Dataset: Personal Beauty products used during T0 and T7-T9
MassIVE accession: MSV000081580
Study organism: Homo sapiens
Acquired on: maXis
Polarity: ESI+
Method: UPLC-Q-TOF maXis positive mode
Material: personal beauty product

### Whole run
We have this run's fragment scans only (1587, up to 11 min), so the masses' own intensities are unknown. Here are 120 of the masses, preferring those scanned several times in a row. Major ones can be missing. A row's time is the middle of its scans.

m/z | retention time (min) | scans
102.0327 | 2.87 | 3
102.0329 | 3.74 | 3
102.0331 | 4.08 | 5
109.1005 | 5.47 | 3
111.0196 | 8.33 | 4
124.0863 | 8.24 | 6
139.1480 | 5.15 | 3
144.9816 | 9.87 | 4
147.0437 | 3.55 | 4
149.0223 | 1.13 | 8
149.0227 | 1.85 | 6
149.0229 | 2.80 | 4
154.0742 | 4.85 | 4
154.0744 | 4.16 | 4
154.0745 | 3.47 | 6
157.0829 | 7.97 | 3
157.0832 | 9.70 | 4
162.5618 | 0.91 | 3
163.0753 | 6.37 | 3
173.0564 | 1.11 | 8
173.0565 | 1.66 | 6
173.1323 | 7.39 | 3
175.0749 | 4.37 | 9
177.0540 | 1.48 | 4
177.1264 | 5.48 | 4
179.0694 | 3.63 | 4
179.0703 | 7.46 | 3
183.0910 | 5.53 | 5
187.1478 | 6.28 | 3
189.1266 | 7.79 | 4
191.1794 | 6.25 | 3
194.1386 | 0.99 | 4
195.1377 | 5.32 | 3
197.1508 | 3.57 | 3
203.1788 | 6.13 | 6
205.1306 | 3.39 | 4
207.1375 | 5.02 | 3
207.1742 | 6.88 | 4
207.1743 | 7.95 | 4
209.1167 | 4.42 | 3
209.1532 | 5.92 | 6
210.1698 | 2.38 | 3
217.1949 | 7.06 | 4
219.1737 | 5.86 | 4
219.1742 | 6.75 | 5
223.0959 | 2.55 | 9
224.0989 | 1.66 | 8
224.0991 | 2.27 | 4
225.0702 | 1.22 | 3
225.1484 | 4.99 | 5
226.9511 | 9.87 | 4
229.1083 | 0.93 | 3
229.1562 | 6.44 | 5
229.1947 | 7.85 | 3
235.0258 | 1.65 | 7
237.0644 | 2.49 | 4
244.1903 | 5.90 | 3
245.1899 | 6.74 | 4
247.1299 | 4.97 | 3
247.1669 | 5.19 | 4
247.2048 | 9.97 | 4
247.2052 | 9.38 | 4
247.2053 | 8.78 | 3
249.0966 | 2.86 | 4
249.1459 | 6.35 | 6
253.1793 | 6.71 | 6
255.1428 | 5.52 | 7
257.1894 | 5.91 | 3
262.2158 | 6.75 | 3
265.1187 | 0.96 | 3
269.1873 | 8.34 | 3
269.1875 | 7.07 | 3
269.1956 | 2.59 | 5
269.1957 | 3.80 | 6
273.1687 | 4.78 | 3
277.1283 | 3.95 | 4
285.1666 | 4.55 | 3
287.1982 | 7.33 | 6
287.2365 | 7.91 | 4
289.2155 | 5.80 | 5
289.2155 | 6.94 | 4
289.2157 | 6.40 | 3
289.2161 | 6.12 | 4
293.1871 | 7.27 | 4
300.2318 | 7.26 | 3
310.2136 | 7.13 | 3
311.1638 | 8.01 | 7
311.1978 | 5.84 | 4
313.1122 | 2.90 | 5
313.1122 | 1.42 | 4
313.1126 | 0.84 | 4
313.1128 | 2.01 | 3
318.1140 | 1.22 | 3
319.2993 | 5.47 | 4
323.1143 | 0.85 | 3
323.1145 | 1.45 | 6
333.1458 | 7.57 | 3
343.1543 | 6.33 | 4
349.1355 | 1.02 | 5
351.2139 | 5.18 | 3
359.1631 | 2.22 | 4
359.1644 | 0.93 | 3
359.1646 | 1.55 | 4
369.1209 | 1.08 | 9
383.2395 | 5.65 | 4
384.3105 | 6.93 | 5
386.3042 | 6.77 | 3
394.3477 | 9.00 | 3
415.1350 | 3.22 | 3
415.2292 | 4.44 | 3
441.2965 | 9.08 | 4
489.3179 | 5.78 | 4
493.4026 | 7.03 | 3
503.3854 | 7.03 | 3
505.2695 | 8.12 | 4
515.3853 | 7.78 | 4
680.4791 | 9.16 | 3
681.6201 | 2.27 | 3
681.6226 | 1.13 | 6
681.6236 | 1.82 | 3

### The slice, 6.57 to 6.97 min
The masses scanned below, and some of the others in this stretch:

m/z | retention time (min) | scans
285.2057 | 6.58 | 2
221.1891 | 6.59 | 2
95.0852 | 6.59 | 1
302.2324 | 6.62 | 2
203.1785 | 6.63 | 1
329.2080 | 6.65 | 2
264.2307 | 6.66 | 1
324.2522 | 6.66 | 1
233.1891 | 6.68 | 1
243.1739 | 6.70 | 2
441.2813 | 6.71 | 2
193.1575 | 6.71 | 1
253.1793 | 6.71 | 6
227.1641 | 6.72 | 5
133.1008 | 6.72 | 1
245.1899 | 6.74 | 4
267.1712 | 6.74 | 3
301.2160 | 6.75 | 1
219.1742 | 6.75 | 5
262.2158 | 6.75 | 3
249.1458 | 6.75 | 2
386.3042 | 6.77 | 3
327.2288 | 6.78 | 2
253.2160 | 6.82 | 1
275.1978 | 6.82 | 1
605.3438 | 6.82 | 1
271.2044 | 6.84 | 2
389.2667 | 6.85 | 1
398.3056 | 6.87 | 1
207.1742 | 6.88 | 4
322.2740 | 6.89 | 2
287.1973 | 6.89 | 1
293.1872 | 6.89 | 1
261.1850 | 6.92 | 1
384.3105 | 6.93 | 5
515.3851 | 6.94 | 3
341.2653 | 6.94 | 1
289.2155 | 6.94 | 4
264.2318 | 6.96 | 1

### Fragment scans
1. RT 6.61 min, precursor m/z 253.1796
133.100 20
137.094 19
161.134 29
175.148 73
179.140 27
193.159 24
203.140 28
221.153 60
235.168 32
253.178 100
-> The ion is C15H25O3+.

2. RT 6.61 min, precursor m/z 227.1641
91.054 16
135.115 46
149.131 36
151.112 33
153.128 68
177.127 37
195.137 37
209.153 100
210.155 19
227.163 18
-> Tentatively Methyl dihydrojasmonate, CCCCCC1C(=O)CCC1CC(=O)OC or a related isomer (C13H22O3, [M+H]+). Estimated probability 0.65.
Fragment ions: 91.054: C7H7+ | 149.131: C11H17+ | 151.112: C10H15O+ | 153.128: C10H17O+ | 177.127: C12H17O+ | 195.137: C12H19O2+ | 209.153: C13H21O2+ | 227.163: precursor

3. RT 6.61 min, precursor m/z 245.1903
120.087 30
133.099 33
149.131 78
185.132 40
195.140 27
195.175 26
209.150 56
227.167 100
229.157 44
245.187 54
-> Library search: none. No formula scored well.

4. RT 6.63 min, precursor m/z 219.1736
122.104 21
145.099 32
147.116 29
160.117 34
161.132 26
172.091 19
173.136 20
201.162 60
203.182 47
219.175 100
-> C15H23O+; most likely C15H22O as [M+H]+. No structure assigned. Some main peaks are unassigned, so the spectrum may be mixed.

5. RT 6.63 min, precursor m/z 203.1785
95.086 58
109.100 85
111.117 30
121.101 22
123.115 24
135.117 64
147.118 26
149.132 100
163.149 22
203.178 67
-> The ion is C15H23+. Estimated probability 1.00.
Fragment ions: 95.086: C7H11+ | 109.100: C8H13+ | 111.117: C8H15+ | 121.101: C9H13+ | 123.115: C9H15+ | 135.117: C10H15+ | 147.118: C11H15+ | 149.132: C11H17+ | 163.149: C12H19+ | 203.178: precursor

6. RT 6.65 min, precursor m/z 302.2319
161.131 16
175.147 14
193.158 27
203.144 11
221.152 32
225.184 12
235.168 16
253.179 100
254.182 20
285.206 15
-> C16H32NO4+; most likely C16H28O4 as [M+NH4]+. No structure assigned. Estimated probability 0.96.
Fragment ions: 175.147: C13H19+ | 193.158: C13H21O+ | 203.144: C14H19O+ | 221.152: C14H21O2+ | 225.184: C14H25O2+ | 235.168: C15H23O2+ | 253.179: C15H25O3+ | 285.206: C16H29O4+

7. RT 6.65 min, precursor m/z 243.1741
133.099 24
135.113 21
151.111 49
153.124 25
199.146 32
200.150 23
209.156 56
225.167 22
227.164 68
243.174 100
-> Best ion formula, uncertain: C15H24NaO+. This ion alone may not settle the call.

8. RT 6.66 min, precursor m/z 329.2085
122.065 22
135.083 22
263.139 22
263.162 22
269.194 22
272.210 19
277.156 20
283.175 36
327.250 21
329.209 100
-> Best ion formula, uncertain: C21H29O3+. This scan alone may not settle the call. Some main peaks are unassigned, so the spectrum may be mixed.

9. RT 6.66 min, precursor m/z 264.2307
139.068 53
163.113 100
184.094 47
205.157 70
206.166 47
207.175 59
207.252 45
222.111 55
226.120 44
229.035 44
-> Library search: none. Formula candidates: C17H30NO+, score 0.49. Neutral losses: C3H9N to 205.157.

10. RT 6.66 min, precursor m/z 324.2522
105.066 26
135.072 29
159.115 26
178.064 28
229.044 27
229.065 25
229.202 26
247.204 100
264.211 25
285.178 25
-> Best ion formula, uncertain: C19H34NO3+. Some main peaks are unassigned, so the spectrum may be mixed.

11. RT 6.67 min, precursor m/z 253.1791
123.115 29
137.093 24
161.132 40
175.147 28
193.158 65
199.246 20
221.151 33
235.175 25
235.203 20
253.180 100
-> Best ion formula, uncertain: C15H25O3+. Some main peaks are unassigned, so the spectrum may be mixed.

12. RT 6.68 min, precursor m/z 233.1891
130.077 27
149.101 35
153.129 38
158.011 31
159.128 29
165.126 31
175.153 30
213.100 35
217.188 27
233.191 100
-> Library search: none. No formula scored well. Neutral losses: C5H8 to 165.126. Low-mass fragments fit 153.129 C10H17O+.

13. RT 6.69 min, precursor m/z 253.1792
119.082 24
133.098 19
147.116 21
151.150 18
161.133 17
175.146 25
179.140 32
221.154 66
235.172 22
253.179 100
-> The ion is C15H25O3+.

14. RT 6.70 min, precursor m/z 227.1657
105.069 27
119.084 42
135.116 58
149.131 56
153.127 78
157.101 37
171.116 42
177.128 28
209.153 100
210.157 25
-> [M+H]+ of C13H22O3, probably Methyl dihydrojasmonate, CCCCCC1C(=O)CCC1CC(=O)OC. Estimated probability 0.77.
Fragment ions: 105.069: C8H9+ | 135.116: C10H15+ | 149.131: C11H17+ | 153.127: C10H17O+ (piece *C1CCC(=O)C1CCCCC) | 157.101: C12H13+ | 177.128: C12H17O+ | 209.153: C13H21O2+
Chance of each structure for C13H22O3 [M+H]+: Methyl dihydrojasmonate, CCCCCC1C(=O)CCC1CC(=O)OC, p=0.77 | not listed, p=0.23

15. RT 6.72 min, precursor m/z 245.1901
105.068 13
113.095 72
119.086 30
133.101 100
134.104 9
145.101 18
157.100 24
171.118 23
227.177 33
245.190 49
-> The ion is C17H25O+. Estimated probability 1.00.
Fragment ions: 105.068: C8H9+ | 113.095: C7H13O+ | 119.086: C9H11+ | 133.101: C10H13+ | 145.101: C11H13+ | 157.100: C12H13+ | 171.118: C13H15+ | 227.177: C17H23+ | 245.190: precursor

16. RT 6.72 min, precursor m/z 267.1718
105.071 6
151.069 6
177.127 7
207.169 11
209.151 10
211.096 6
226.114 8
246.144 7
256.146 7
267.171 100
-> Best ion formula, uncertain: C17H24NaO+. This ion alone may not settle the call.

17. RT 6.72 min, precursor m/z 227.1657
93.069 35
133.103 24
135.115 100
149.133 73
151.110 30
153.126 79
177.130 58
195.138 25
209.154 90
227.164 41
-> The ion is C13H23O3+. This scan alone may not settle the call.

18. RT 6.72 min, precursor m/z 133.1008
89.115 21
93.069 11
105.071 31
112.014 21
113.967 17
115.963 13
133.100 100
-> Best ion formula, uncertain: C10H13+.

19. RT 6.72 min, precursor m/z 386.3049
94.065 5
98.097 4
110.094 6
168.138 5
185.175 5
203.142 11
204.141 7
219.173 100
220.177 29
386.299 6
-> Best ion formula, uncertain: C25H40NO2+. Estimated probability 0.57.
Fragment ions: 94.065: C6H8N+ | 98.097: C6H12N+ | 168.138: C10H18NO+ | 203.142: C14H19O+ | 219.173: C15H23O+

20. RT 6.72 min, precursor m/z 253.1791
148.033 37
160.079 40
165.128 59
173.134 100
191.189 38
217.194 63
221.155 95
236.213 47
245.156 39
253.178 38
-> Best ion formula, uncertain: C15H25O3+. Some main peaks are unassigned, so the spectrum may be mixed.

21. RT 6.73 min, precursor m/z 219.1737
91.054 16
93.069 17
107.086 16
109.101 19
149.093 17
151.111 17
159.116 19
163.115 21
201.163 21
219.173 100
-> The ion is C15H23O+.

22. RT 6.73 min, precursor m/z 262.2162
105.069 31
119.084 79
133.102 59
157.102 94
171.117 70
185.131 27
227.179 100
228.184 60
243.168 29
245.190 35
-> Best ion formula, uncertain: C17H28NO+. Some main peaks are unassigned, so the spectrum may be mixed.

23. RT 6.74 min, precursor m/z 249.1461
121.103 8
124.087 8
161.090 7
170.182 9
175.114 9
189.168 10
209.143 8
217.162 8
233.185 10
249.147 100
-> The ion is C13H22NaO3+. This ion alone may not settle the call.

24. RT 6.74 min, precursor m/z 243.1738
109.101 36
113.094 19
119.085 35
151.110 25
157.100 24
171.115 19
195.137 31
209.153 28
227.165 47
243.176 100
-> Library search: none. No formula scored well.

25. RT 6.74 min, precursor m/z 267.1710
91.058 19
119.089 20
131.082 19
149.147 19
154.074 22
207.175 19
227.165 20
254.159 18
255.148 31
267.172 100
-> Best ion formula, uncertain: C17H24NaO+. This ion alone may not settle the call. Some main peaks are unassigned, so the spectrum may be mixed.

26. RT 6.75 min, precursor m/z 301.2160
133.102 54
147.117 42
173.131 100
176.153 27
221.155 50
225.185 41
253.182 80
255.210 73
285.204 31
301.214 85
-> The ion is C20H29O2+. Some main peaks are unassigned, so the spectrum may be mixed.

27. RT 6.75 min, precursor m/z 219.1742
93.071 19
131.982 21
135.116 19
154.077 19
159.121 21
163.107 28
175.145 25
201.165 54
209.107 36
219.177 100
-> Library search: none. No formula scored well. Neutral losses: H2O to 201.165. Low-mass fragments fit 93.071 C7H9+.

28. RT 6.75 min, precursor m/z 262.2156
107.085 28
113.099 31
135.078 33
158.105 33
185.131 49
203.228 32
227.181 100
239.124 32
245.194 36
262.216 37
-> Best ion formula, uncertain: C17H28NO+. This ion alone may not settle the call. Some main peaks are unassigned, so the spectrum may be mixed.

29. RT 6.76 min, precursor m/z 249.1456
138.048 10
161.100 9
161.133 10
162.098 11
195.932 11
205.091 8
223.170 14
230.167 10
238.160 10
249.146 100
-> The ion is C13H22NaO3+. This ion alone may not settle the call.

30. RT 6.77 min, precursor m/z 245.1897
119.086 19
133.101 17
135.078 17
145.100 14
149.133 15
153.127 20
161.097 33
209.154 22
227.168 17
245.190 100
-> Best ion formula, uncertain: C17H25O+. Estimated probability 0.81.
Fragment ions: 119.086: C9H11+ | 133.101: C10H13+ | 145.100: C11H13+ | 149.133: C11H17+ | 153.127: C10H17O+ | 161.097: C11H13O+ | 245.190: precursor
Chance of each structure for C17H24O [M+H]+: Phantolide, CC(=O)c1cc2c(cc1C)C(C)(C)C(C)C2(C)C, p=0.13 | not listed, p=0.87

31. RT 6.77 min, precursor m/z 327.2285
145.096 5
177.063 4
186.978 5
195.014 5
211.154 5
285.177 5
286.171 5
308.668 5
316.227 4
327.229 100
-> Best ion formula, uncertain: C20H32NaO2+. This ion alone may not settle the call.

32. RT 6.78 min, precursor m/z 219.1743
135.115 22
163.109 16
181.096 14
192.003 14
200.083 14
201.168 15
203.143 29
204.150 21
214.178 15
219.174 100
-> The ion is C15H23O+.

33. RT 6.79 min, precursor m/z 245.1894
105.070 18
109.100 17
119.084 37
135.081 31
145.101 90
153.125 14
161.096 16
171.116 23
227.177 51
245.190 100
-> Best ion formula, uncertain: C17H25O+. Estimated probability 0.81.
Fragment ions: 105.070: C8H9+ | 119.084: C9H11+ | 135.081: C9H11O+ | 145.101: C11H13+ | 161.096: C11H13O+ | 171.116: C13H15+ | 227.177: C17H23+ | 245.190: precursor

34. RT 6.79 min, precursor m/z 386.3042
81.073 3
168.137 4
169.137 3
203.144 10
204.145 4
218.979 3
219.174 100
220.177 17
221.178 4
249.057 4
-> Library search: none. Formula candidates: C25H40NO2+, score 0.38.

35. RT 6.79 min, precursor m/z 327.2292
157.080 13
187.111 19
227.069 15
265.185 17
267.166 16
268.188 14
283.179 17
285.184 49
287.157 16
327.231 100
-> Best ion formula, uncertain: C20H32NaO2+. This ion alone may not settle the call.

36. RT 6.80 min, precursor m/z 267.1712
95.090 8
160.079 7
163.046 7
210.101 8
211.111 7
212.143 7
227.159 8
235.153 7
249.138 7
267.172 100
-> Best ion formula, uncertain: C17H24NaO+. This ion alone may not settle the call.

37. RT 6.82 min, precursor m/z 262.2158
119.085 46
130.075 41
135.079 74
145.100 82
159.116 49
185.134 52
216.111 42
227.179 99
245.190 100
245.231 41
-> Best ion formula, uncertain: C17H28NO+. Some main peaks are unassigned, so the spectrum may be mixed.

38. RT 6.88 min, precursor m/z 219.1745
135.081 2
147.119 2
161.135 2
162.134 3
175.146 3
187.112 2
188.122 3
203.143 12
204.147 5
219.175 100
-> Best ion formula, uncertain: C15H23O+.

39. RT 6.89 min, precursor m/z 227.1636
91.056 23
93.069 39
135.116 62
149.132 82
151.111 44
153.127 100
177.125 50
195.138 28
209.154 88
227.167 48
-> The ion is C13H23O3+. Estimated probability 0.99.
Fragment ions: 93.069: C7H9+ | 135.116: C10H15+ | 149.132: C11H17+ | 151.111: C10H15O+ | 153.127: C10H17O+ | 195.138: C12H19O2+ | 209.154: C13H21O2+
Chance of each structure for C13H22O3 [M+H]+: Methyl dihydrojasmonate, CCCCCC1C(=O)CCC1CC(=O)OC, p=0.32 | methyl 2-[2-(3-methylbutyl)-3-oxocyclopentyl]acetate, COC(=O)CC1CCC(=O)C1CCC(C)C, p=0.07 | Methyl cucurbate, CCC=CCC1C(O)CCC1CC(=O)OC, p=0.05 | not listed, p=0.56

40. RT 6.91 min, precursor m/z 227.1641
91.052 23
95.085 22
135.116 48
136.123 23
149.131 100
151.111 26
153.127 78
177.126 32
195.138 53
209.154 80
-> The ion is C13H23O3+. Estimated probability 1.00.
Fragment ions: 95.085: C7H11+ | 135.116: C10H15+ | 149.131: C11H17+ | 151.111: C10H15O+ | 153.127: C10H17O+ | 177.126: C12H17O+ | 195.138: C12H19O2+ | 209.154: C13H21O2+

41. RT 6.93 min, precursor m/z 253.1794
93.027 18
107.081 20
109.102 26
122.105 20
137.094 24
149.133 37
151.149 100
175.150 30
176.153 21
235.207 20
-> Best ion formula, uncertain: C15H25O3+.

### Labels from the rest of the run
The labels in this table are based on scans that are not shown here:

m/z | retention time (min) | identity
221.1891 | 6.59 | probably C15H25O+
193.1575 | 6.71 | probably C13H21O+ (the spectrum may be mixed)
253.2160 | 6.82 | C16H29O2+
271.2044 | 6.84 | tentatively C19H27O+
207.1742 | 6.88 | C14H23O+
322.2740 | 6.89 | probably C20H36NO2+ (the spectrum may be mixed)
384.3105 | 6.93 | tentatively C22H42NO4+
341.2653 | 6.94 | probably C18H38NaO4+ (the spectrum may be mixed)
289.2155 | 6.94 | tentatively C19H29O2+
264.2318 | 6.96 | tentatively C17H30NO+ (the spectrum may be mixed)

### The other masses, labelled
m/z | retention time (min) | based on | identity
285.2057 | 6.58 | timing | probably [M+H]+ of the molecule that gives 302.2324 (C16H28O4)
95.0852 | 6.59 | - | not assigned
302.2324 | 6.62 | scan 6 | probably C16H28O4 [M+NH4]+
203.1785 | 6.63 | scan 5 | C15H23+
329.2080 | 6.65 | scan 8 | tentatively C21H29O3+ (the spectrum may be mixed)
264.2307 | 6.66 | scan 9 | not assigned
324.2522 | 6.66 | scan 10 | tentatively C19H34NO3+ (the spectrum may be mixed)
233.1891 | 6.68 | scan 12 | not assigned
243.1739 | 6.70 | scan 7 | tentatively C15H24NaO+
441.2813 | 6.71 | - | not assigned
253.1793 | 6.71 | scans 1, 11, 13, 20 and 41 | probably C15H25O3+
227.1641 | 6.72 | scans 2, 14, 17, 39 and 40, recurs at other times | likely Methyl dihydrojasmonate, C13H22O3 [M+H]+ (perhaps background, or a peak's tail)
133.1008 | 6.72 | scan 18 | tentatively C10H13+
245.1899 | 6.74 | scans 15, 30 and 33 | C17H25O+
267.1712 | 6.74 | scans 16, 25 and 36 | tentatively C17H24NaO+
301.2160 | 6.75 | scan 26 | probably C20H29O2+ (the spectrum may be mixed)
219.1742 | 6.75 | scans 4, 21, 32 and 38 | probably C15H22O [M+H]+ (the spectrum may be mixed)
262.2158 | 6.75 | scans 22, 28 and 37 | tentatively C17H28NO+ (the spectrum may be mixed)
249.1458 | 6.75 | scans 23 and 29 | probably C13H22NaO3+
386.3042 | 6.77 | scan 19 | tentatively C25H40NO2+
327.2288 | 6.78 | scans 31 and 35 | tentatively C20H32NaO2+
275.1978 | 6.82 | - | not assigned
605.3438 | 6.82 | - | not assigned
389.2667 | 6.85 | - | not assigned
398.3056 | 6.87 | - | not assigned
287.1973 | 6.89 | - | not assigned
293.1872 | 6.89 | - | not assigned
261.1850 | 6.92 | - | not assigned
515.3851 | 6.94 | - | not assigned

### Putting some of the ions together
- At 6.62 min, 2 masses probably come from one molecule, C16H28O4: 302.2324 [M+NH4]+ and 285.2057 [M+H]+.